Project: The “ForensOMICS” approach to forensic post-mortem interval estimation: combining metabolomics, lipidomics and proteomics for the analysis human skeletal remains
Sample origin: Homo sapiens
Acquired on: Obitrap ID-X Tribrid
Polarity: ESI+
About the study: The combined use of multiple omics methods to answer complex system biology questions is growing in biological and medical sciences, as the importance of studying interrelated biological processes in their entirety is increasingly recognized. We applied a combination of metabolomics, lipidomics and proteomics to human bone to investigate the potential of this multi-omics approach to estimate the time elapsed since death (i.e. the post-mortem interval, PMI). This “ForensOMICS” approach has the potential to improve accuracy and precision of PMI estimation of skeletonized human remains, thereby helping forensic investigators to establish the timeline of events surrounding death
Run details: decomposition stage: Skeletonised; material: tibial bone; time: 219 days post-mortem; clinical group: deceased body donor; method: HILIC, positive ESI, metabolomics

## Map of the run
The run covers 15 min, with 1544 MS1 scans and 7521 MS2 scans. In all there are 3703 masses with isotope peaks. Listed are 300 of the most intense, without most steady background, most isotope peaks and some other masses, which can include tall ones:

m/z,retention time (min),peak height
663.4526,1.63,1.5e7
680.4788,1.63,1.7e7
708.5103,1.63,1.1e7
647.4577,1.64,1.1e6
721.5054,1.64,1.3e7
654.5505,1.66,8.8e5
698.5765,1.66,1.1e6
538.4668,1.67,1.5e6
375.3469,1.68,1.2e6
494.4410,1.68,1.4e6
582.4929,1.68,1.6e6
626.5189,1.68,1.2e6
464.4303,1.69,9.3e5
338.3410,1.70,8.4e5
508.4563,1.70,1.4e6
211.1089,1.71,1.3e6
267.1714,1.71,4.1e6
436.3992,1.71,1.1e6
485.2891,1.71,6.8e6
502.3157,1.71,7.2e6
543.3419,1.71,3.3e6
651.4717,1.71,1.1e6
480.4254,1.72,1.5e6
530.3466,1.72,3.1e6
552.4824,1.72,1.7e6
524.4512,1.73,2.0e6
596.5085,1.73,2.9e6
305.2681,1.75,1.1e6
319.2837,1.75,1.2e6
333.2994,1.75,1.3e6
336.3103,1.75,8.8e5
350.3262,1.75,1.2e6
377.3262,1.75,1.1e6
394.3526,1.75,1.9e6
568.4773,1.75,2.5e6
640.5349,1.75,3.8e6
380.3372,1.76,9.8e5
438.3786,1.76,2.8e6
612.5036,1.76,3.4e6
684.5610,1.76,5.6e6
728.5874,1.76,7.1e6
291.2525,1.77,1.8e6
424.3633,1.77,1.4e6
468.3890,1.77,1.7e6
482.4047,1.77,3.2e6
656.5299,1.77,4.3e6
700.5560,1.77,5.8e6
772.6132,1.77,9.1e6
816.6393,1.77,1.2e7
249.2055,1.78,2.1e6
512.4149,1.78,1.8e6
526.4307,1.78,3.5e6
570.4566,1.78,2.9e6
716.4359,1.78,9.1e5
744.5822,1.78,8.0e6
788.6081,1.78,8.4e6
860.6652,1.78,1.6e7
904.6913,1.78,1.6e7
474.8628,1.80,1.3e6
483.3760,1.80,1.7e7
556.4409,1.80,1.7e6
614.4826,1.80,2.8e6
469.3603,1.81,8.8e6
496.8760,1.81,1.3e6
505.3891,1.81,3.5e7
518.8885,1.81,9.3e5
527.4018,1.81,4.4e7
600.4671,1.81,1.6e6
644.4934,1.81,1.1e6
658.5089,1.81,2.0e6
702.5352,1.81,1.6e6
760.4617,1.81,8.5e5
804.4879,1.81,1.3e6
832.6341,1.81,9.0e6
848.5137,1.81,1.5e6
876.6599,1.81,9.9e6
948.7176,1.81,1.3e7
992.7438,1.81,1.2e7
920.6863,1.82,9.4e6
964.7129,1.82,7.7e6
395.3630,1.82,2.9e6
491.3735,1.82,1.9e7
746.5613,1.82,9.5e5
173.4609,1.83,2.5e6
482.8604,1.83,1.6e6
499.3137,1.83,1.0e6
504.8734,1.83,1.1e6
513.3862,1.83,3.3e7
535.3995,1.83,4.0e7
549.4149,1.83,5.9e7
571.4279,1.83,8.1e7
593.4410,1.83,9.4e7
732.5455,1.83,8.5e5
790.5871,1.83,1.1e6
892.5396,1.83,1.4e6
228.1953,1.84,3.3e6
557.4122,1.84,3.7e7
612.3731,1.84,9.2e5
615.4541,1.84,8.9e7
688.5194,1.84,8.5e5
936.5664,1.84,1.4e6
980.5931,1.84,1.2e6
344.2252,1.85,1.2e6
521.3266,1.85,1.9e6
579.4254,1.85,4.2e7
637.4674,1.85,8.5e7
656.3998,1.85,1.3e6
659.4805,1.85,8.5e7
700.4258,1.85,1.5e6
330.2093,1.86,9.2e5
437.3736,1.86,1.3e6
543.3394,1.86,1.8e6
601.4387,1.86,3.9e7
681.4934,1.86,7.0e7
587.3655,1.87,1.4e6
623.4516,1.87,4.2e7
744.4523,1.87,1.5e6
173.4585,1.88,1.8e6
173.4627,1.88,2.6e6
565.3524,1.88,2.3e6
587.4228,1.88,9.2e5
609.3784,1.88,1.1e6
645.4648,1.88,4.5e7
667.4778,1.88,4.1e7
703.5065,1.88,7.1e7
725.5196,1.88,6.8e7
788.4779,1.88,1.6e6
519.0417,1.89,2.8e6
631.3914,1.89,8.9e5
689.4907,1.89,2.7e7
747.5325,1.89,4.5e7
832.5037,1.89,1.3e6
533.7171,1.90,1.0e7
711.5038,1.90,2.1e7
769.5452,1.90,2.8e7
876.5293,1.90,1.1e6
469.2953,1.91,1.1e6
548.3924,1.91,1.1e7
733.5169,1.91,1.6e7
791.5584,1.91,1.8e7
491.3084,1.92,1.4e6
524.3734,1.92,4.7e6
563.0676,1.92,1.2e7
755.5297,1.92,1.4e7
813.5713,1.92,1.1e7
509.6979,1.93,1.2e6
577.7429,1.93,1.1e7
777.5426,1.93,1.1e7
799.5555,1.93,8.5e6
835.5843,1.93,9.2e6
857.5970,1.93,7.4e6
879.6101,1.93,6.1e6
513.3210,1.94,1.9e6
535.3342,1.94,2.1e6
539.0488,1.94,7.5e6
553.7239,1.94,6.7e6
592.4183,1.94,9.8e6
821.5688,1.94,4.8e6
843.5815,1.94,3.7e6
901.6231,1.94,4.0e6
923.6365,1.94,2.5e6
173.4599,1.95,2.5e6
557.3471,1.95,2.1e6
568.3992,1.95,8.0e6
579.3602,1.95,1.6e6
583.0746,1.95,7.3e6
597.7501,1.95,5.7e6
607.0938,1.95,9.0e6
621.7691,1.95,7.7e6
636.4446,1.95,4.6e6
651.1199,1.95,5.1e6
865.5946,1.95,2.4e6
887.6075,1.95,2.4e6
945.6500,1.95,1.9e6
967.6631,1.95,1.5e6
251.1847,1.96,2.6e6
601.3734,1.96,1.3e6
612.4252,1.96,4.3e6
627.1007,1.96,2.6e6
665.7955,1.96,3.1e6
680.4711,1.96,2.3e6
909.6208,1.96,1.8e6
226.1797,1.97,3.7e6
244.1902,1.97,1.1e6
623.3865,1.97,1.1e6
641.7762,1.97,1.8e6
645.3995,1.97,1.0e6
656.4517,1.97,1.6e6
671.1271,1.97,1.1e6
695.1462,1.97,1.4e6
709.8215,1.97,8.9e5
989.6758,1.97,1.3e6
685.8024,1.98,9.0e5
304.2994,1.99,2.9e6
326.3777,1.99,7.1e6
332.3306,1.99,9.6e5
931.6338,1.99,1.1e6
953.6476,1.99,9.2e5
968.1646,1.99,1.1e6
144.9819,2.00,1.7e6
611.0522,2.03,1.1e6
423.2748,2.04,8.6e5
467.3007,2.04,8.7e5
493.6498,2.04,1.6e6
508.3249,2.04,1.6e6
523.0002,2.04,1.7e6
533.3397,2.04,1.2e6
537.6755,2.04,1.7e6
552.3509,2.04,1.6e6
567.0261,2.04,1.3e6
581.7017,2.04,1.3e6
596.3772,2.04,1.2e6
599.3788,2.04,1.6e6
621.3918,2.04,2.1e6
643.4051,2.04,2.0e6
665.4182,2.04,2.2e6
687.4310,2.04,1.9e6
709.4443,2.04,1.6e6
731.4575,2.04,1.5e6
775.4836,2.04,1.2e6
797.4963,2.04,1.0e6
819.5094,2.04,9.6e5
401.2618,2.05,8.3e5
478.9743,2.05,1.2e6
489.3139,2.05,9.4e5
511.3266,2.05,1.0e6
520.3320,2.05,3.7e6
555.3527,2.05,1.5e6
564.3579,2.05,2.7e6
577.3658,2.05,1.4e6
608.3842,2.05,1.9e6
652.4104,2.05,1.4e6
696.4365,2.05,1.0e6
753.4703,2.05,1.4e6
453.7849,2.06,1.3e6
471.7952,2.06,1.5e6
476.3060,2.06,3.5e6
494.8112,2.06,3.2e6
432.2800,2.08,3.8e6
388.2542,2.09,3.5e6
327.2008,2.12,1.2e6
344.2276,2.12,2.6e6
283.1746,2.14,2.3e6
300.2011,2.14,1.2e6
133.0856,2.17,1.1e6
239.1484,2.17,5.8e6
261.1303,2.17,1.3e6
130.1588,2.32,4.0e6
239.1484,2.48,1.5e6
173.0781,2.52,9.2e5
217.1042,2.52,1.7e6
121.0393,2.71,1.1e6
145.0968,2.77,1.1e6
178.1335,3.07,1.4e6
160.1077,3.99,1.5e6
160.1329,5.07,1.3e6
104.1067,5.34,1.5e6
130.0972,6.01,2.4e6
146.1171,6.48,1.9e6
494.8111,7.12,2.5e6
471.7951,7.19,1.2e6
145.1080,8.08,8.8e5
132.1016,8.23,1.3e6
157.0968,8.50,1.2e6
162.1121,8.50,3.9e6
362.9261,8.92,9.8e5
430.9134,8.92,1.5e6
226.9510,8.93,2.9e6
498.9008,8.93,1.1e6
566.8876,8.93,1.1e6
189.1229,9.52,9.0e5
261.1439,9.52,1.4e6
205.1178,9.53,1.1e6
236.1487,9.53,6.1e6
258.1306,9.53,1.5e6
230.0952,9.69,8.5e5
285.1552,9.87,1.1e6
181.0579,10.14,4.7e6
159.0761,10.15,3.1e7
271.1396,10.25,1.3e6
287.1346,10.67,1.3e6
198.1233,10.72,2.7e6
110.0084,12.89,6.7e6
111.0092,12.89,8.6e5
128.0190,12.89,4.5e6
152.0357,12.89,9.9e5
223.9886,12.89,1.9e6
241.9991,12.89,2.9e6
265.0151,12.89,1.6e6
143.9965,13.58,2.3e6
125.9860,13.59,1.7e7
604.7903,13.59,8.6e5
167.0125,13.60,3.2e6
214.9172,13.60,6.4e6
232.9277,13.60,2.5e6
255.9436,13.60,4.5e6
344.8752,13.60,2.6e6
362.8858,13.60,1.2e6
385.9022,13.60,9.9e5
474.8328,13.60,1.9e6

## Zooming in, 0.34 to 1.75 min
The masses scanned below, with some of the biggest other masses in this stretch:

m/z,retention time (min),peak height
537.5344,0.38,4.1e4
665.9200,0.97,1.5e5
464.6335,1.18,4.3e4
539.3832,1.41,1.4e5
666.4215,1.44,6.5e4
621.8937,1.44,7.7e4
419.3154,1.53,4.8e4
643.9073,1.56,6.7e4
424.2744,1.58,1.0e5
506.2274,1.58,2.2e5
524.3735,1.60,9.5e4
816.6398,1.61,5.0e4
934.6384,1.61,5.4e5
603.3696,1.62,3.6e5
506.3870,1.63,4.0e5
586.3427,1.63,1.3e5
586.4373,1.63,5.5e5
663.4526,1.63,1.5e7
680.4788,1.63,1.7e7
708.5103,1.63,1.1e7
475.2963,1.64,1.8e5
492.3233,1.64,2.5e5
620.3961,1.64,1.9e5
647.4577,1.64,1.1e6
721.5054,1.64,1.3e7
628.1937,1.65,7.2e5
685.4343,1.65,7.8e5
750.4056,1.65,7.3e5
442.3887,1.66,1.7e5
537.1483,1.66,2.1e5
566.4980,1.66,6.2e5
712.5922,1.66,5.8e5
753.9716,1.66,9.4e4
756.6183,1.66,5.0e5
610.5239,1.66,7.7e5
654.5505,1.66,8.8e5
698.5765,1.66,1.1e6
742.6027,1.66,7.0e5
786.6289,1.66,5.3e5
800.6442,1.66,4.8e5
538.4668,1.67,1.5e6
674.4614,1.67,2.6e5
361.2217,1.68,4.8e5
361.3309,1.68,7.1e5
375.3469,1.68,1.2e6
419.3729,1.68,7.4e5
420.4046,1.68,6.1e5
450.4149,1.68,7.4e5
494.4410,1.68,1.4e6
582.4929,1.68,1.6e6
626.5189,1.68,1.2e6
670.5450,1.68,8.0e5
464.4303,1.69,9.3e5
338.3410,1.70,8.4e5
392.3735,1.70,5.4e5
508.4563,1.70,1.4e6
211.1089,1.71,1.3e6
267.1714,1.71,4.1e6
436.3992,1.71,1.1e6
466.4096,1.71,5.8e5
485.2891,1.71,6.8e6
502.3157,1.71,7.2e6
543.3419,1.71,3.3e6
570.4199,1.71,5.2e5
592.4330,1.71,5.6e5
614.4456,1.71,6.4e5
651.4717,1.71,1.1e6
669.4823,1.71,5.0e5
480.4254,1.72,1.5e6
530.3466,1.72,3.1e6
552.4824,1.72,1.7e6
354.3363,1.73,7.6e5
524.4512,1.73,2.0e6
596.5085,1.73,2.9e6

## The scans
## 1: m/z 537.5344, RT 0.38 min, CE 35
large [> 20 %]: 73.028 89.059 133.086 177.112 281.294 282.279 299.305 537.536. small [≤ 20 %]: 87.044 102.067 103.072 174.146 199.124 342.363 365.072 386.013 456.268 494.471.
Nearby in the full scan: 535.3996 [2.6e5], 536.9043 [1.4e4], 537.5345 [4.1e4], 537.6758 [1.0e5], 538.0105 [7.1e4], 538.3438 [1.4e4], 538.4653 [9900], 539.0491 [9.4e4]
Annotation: Likely formula C34H68N2O2 ([M+H]+, ion C34H69N2O2+). Estimated probability 0.93.
Peaks: 537.536 C34H69N2O2+ precursor | 299.305 C18H39N2O+ | 282.279 C18H36NO+ | 281.294 C18H37N2+ | 87.044 C4H7O2+ | 73.028 C3H5O2+
Possible structures for C34H68N2O2 [M+H]+ (probability): N-[2-(hexadecanoylamino)ethyl]hexadecanamide, CCCCCCCCCCCCCCCC(=O)NCCNC(=O)CCCCCCCCCCCCCCC 38% | 2-hexyl-N-[2-(2-hexyldecanoylamino)ethyl]decanamide, CCCCCCCCC(CCCCCC)C(=O)NCCNC(=O)C(CCCCCC)CCCCCCCC 5% | something else 57%

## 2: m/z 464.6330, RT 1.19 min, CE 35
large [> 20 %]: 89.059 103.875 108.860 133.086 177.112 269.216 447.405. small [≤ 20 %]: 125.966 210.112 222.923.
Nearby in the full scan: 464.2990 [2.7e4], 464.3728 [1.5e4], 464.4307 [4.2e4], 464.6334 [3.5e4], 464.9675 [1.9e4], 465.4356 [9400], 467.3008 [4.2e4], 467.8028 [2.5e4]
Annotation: No confident match or formula. The spectrum may be mixed.

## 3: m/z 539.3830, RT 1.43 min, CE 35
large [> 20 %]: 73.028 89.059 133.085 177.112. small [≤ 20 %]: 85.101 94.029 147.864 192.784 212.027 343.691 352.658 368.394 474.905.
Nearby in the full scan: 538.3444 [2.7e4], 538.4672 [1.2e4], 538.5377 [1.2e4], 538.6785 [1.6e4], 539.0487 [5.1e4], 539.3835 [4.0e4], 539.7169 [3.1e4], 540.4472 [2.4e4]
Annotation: Unknown. The spectrum may be mixed.

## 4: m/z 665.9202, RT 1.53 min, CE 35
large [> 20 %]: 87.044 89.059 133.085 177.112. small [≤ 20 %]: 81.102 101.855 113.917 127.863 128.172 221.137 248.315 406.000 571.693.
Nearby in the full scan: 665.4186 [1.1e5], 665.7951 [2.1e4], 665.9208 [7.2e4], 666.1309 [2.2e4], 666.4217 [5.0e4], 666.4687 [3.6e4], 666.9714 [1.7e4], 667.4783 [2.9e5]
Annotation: Unknown. The spectrum may be mixed.

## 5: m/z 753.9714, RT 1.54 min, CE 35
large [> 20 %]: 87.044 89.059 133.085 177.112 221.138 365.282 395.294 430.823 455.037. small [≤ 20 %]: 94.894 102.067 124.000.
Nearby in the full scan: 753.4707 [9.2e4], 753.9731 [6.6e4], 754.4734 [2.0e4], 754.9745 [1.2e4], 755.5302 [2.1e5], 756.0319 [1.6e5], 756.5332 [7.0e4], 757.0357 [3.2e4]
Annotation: Unassigned. The spectrum may be mixed.

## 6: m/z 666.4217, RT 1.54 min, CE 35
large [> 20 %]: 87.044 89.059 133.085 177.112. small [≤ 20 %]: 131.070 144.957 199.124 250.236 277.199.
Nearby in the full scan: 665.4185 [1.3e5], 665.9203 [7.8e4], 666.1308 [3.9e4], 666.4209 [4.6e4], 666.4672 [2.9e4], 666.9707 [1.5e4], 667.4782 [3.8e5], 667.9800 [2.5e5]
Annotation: Unassigned. The spectrum may be mixed.

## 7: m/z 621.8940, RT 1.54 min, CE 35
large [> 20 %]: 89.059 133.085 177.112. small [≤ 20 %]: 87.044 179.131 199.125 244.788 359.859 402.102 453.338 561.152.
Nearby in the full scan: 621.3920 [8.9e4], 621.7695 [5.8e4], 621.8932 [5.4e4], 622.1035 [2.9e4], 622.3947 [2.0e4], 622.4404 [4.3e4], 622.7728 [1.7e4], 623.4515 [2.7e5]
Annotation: Unassigned. The spectrum may be mixed.

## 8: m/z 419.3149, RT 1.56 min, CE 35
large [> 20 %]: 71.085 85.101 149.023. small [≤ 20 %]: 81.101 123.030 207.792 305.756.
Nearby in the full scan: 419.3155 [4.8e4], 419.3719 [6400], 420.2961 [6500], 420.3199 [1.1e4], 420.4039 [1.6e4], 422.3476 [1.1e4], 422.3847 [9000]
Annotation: Likely formula C26H42O4 ([M+H]+, ion C26H43O4+). Estimated probability 0.95. Class: Benzene and substituted derivatives.
Peaks: 149.023 C8H5O3+ | 85.101 C6H13+ | 71.085 C5H11+

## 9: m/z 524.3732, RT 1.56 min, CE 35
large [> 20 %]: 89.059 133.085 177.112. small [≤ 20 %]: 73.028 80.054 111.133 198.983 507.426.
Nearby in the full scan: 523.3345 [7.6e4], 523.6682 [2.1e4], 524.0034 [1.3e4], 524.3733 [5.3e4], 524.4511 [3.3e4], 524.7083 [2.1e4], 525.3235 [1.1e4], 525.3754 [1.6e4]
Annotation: Unknown. The spectrum may be mixed.

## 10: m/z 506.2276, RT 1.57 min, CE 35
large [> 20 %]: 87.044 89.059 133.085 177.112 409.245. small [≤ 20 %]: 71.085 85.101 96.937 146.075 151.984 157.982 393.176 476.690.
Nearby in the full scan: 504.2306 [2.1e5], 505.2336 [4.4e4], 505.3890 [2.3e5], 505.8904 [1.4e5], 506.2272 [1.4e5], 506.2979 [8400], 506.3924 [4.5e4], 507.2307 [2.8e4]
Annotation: Not annotated. The spectrum may be mixed.

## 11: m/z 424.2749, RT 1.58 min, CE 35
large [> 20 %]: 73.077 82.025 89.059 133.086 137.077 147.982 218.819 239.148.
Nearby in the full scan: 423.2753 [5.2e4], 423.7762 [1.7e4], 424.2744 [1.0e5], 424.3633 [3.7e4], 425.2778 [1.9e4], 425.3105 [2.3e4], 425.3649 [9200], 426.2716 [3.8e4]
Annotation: Unassigned.

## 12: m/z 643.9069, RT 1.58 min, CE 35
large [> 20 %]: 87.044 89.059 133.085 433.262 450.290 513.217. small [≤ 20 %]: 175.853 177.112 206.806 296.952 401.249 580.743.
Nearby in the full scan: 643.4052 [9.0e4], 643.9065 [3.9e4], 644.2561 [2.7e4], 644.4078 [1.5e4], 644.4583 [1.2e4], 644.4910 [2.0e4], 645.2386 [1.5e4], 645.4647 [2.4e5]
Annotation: No confident match or formula. The spectrum may be mixed.

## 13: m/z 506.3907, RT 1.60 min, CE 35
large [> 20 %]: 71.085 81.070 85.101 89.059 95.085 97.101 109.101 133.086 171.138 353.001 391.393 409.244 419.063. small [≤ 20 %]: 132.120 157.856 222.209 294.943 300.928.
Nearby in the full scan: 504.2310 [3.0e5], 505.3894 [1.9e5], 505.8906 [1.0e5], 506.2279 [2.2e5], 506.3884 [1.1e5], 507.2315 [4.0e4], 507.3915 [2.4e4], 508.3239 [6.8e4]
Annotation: Unknown. The spectrum may be mixed.

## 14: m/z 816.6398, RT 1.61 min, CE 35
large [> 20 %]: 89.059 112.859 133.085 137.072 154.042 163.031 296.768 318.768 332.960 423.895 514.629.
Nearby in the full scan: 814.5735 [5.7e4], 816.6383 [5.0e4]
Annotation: Ion formula probably C42H90NO13+.

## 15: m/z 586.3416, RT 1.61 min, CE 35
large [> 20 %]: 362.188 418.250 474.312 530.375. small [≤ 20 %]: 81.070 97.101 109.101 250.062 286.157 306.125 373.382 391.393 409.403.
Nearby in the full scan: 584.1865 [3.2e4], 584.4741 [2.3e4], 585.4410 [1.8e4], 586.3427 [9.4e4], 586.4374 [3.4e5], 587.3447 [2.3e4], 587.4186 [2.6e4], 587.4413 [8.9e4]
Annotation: Ion formula probably C24H53NNaO13+. This ion alone may not settle the call. The spectrum may be mixed.

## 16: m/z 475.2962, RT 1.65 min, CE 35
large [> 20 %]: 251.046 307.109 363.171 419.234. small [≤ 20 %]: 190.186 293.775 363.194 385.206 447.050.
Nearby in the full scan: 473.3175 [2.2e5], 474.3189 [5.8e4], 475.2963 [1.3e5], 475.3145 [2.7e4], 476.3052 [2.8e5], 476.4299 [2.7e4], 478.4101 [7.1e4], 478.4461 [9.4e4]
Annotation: Tentatively bis(2,4-ditert-butylphenyl) hydrogen phosphate, CC(C)(C)c1ccc(OP(=O)(O)Oc2ccc(C(C)(C)C)cc2C(C)(C)C)c(C(C)(C)C)c1 (C28H43O4P, [M+H]+). Estimated probability 0.59. Class: Organic phosphoric acids and derivatives.
Peaks: 419.234 C24H36O4P+ | 363.171 C20H28O4P+ | 307.109 C16H20O4P+ | 251.046 C12H12O4P+
Possible structures for C28H43O4P [M+H]+ (probability): bis(2,4-ditert-butylphenyl) hydrogen phosphate, CC(C)(C)c1ccc(OP(=O)(O)Oc2ccc(C(C)(C)C)cc2C(C)(C)C)c(C(C)(C)C)c1 59% | something else 41%

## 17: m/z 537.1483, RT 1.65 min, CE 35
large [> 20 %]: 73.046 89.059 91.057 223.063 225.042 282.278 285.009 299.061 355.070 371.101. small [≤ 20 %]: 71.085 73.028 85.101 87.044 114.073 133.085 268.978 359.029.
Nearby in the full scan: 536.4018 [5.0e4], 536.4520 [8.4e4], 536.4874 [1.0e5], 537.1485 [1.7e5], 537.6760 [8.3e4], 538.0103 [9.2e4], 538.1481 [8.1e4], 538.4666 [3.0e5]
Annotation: Likely siloxane background ion. Estimated probability 0.95.

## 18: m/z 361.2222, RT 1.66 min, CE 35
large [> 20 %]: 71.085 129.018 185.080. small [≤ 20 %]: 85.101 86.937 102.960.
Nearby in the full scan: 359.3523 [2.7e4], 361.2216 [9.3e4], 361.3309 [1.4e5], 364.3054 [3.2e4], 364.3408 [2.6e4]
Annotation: Tentatively Tributyl citrate, CCCCOC(=O)CC(O)(CC(=O)OCCCC)C(=O)OCCCC (C18H32O7, [M+H]+). Estimated probability 0.64. Class: Carboxylic acids and derivatives. The spectrum may be mixed.
Peaks: 185.080 C9H13O4+ | 129.018 C5H5O4+ | 85.101 C6H13+ | 71.085 C5H11+
Possible structures for C18H32O7 [M+H]+ (probability): Tributyl citrate, CCCCOC(=O)CC(O)(CC(=O)OCCCC)C(=O)OCCCC 64% | CCCCCCCCOC(=O)CC(O)(CC(=O)OCCCC)C(=O)O 14% | 2-(2-dodecoxy-2-oxoethyl)-2-hydroxybutanedioic acid, CCCCCCCCCCCCOC(=O)CC(O)(CC(=O)O)C(=O)O 9% | tris(2-methylpropyl) 2-hydroxypropane-1,2,3-tricarboxylate, CC(C)COC(=O)CC(O)(CC(=O)OCC(C)C)C(=O)OCC(C)C 3% | something else 10%

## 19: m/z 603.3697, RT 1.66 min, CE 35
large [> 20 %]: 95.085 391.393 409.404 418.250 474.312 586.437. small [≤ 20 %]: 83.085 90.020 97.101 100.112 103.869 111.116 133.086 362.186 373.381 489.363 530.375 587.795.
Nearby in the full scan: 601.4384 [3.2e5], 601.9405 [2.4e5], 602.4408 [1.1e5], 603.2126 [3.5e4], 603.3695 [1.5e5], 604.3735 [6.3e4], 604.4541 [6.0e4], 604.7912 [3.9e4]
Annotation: Unassigned.

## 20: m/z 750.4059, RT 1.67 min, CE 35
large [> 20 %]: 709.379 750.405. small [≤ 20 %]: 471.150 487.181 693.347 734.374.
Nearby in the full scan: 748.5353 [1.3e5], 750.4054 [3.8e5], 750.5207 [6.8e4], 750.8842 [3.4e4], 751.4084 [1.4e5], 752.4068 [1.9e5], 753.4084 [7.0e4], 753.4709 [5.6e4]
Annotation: No confident match or formula.

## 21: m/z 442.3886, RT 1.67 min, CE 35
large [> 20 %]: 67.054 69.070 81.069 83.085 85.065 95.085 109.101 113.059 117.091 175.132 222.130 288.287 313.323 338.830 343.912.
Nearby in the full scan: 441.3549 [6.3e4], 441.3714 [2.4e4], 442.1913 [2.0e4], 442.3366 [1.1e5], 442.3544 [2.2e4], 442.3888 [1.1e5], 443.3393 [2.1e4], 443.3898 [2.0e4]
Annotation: A weak lead: FA 26:2;O2, C26H48O4, [M+NH4]+. Estimated probability 0.53. The spectrum may be mixed.
Peaks: 175.132 C9H19O3+ | 117.091 C6H13O2+ | 113.059 C6H9O2+ | 109.101 C8H13+ | 95.085 C7H11+ | 85.065 C5H9O+ | 83.085 C6H11+ | 81.069 C6H9+ | 69.070 C5H9+ | 67.054 C5H7+

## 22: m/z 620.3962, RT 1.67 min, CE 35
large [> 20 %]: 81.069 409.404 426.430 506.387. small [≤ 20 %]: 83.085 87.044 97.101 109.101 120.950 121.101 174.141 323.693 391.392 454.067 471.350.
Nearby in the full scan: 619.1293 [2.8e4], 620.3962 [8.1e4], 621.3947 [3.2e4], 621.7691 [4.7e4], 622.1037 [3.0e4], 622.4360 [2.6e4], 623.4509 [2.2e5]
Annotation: No annotation.

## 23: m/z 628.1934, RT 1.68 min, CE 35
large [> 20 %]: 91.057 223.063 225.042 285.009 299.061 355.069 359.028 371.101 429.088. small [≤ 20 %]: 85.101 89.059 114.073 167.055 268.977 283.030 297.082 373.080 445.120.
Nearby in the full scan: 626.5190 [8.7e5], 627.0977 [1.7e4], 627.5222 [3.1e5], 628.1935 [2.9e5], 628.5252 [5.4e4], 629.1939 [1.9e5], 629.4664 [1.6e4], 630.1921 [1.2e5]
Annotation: Likely siloxane background ion. Estimated probability 0.95.

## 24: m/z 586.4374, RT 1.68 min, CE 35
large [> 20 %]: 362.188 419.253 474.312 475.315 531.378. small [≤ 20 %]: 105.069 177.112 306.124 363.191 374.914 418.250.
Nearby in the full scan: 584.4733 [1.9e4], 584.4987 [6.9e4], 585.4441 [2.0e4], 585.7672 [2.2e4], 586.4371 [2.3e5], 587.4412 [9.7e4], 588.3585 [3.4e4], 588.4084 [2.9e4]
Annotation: Ion formula probably C36H61NO3P+. This scan alone may not settle the call. Much of the strong signal is not assigned to this ion.

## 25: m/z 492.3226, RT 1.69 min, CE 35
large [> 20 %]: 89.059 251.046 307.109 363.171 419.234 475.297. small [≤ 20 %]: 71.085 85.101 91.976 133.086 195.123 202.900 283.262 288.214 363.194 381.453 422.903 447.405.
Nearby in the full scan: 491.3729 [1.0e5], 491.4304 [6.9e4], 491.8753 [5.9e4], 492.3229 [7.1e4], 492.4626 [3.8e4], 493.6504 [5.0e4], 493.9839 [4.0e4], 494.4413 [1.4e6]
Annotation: Appears at about the same time as scan 16, and together they fit one molecule, C28H43O4P, as [M+H]+ there and [M+NH4]+ here. Tentatively bis(2,4-ditert-butylphenyl) hydrogen phosphate, CC(C)(C)c1ccc(OP(=O)(O)Oc2ccc(C(C)(C)C)cc2C(C)(C)C)c(C(C)(C)C)c1 (C28H43O4P, [M+NH4]+). Estimated probability 0.67. Class: Organic phosphoric acids and derivatives. The spectrum may be mixed.
Peaks: 475.297 C28H44O4P+ | 419.234 C24H36O4P+ | 363.194 C20H30NO3P+• | 363.171 C20H28O4P+ | 307.109 C16H20O4P+ | 251.046 C12H12O4P+ | 85.101 C6H13+ | 71.085 C5H11+
Possible structures for C28H43O4P [M+NH4]+ (probability): bis(2,4-ditert-butylphenyl) hydrogen phosphate, CC(C)(C)c1ccc(OP(=O)(O)Oc2ccc(C(C)(C)C)cc2C(C)(C)C)c(C(C)(C)C)c1 67% | something else 33%

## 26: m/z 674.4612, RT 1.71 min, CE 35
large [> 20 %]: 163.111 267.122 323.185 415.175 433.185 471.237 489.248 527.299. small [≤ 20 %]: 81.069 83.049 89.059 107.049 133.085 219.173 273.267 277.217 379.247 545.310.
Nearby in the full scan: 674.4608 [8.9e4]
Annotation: Tentatively CC(C)(C)c1cc(CCC(=O)OCC(CO)(CO)COC(=O)CCc2cc(C(C)(C)C)c(O)c(C(C)(C)C)c2)cc(C(C)(C)C)c1O (C39H60O8, [M+NH4]+). Estimated probability 0.57. Class: Benzene and substituted derivatives.
Peaks: 545.310 C31H45O8+ | 489.248 C27H37O8+ | 433.185 C23H29O8+ | 379.247 C22H35O5+ | 323.185 C18H27O5+ | 267.122 C14H19O5+ | 219.173 C15H23O+ | 163.111 C11H15O+ | 107.049 C7H7O+ | 83.049 C5H7O+ | 81.069 C6H9+
Possible structures for C39H60O8 [M+NH4]+ (probability): CC(C)(C)c1cc(CCC(=O)OCC(CO)(CO)COC(=O)CCc2cc(C(C)(C)C)c(O)c(C(C)(C)C)c2)cc(C(C)(C)C)c1O 57% | something else 43%

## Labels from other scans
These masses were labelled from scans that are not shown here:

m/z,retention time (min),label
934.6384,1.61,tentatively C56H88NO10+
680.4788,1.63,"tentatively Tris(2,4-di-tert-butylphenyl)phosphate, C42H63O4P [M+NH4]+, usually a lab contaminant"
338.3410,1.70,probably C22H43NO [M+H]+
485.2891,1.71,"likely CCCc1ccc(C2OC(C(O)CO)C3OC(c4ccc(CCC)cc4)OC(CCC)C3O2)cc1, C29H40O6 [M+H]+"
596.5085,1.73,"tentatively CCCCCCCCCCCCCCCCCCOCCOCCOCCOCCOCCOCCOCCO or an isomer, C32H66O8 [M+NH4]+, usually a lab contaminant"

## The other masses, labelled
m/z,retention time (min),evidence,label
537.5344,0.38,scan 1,probably C34H68N2O2 [M+H]+
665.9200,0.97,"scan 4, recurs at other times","not assigned (perhaps background, or a peak's tail)"
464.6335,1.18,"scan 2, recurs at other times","not assigned (perhaps background, or a peak's tail)"
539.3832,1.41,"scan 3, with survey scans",probably an isotope peak of 539.0487
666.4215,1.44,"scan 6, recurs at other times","not assigned (perhaps background, or a peak's tail)"
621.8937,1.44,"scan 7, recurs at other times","not assigned (perhaps background, or a peak's tail)"
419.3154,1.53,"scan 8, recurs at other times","probably C26H42O4 [M+H]+ (perhaps background, or a peak's tail)"
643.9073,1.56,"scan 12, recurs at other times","not assigned (perhaps background, or a peak's tail)"
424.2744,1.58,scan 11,not assigned
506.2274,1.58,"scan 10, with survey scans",probably an isotope peak of 504.2308
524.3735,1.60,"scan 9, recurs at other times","not assigned (perhaps background, or a peak's tail)"
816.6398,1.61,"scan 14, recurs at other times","tentatively C42H90NO13+ (perhaps background, or a peak's tail)"
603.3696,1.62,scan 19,not assigned
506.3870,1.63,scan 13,not assigned
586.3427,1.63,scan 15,tentatively C24H53NNaO13+ (the spectrum may be mixed)
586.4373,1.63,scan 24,tentatively C36H61NO3P+ (the spectrum may be mixed)
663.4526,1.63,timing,"probably [M+H]+ of the molecule that gives 680.4788 (tentatively Tris(2,4-di-tert-butylphenyl)phosphate), usually a lab contaminant"
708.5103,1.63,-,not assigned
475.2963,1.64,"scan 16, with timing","probably [M+H]+ of the molecule that gives 492.3233 (C28H43O4P), usually a lab contaminant"
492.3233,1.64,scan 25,"tentatively bis(2,4-ditert-butylphenyl) hydrogen phosphate, C28H43O4P [M+NH4]+ (the spectrum may be mixed), usually a lab contaminant"
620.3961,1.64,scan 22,not assigned
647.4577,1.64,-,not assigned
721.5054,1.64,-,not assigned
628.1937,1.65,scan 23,probably a siloxane background ion
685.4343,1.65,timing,"probably [M+Na]+ of the molecule that gives 680.4788 (tentatively Tris(2,4-di-tert-butylphenyl)phosphate), usually a lab contaminant"
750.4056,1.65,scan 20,not assigned
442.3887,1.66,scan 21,"tentatively FA 26:2;O2, C26H48O4 [M+NH4]+ (the spectrum may be mixed)"
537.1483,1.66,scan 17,probably a siloxane background ion
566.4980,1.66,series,"probably a PEG-type polymer or detergent, in a series 44.026 Da apart in neutral mass"
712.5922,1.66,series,"probably a PEG-type polymer or detergent, in a series 44.026 Da apart in neutral mass"
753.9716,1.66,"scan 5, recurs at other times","not assigned (perhaps background, or a peak's tail)"
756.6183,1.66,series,"probably a PEG-type polymer or detergent, in a series 44.026 Da apart in neutral mass"
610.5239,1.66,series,"probably a PEG-type polymer or detergent, in a series 44.026 Da apart in neutral mass"
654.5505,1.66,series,"probably a PEG-type polymer or detergent, in a series 44.026 Da apart in neutral mass"
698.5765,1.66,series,"probably a PEG-type polymer or detergent, in a series 44.026 Da apart in neutral mass"
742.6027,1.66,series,"probably a PEG-type polymer or detergent, in a series 44.026 Da apart in neutral mass"
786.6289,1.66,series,"probably a PEG-type polymer or detergent, in a series 44.026 Da apart in neutral mass"
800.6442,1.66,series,"probably a PEG-type polymer or detergent, in a series 44.026 Da apart in neutral mass"
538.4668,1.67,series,"probably a PEG-type polymer or detergent, in a series 44.026 Da apart in neutral mass"
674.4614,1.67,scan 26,"tentatively CC(C)(C)c1cc(CCC(=O)OCC(CO)(CO)COC(=O)CCc2cc(C(C)(C)C)c(O)c(C(C)(C)C)c2)cc(C(C)(C)C)c1O, C39H60O8 [M+NH4]+, usually a lab contaminant"
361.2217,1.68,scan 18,"tentatively Tributyl citrate, C18H32O7 [M+H]+ (the spectrum may be mixed), usually a lab contaminant"
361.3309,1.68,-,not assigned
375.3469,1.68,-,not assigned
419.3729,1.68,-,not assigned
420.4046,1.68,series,"probably a PEG-type polymer or detergent, in a series 44.026 Da apart in neutral mass"
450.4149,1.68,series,"probably a PEG-type polymer or detergent, in a series 44.026 Da apart in neutral mass"
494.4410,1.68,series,"probably a PEG-type polymer or detergent, in a series 44.026 Da apart in neutral mass"
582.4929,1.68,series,"probably a PEG-type polymer or detergent, in a series 44.026 Da apart in neutral mass"
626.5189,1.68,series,"probably a PEG-type polymer or detergent, in a series 44.026 Da apart in neutral mass"
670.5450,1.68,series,"probably a PEG-type polymer or detergent, in a series 44.026 Da apart in neutral mass"
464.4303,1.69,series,"probably a PEG-type polymer or detergent, in a series 44.026 Da apart in neutral mass"
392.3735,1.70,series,"probably a PEG-type polymer or detergent, in a series 44.026 Da apart in neutral mass"
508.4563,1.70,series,"probably a PEG-type polymer or detergent, in a series 44.026 Da apart in neutral mass"
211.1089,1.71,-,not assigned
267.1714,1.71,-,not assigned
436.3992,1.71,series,"probably a PEG-type polymer or detergent, in a series 44.026 Da apart in neutral mass"
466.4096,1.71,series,"probably a PEG-type polymer or detergent, in a series 44.026 Da apart in neutral mass"
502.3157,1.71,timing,probably [M+NH4]+ of the molecule that gives 485.2891 (C29H40O6)
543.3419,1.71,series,"probably a PEG-type polymer or detergent, in a series 44.026 Da apart in neutral mass"
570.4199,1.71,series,"probably a PEG-type polymer or detergent, in a series 44.026 Da apart in neutral mass"
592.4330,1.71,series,"probably a PEG-type polymer or detergent, in a series 44.026 Da apart in neutral mass"
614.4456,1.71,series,"probably a PEG-type polymer or detergent, in a series 44.026 Da apart in neutral mass"
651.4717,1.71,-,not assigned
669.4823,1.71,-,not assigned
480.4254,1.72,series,"probably a PEG-type polymer or detergent, in a series 44.026 Da apart in neutral mass"
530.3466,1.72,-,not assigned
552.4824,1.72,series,"probably a PEG-type polymer or detergent, in a series 44.026 Da apart in neutral mass"
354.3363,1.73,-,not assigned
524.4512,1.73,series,"probably a PEG-type polymer or detergent, in a series 44.026 Da apart in neutral mass"

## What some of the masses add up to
- At 1.63 min, 3 masses probably come from one molecule, tentatively Tris(2,4-di-tert-butylphenyl)phosphate (C42H63O4P), usually a lab contaminant: 680.4788 [M+NH4]+, 663.4526 [M+H]+ and 685.4343 [M+Na]+.
- At 1.64 min, 2 masses probably come from one molecule, tentatively bis(2,4-ditert-butylphenyl) hydrogen phosphate (C28H43O4P), usually a lab contaminant: 492.3233 [M+NH4]+ and 475.2963 [M+H]+.
- At 1.71 min, 2 masses probably come from one molecule, likely CCCc1ccc(C2OC(C(O)CO)C3OC(c4ccc(CCC)cc4)OC(CCC)C3O2)cc1 (C29H40O6): 485.2891 [M+H]+ and 502.3157 [M+NH4]+.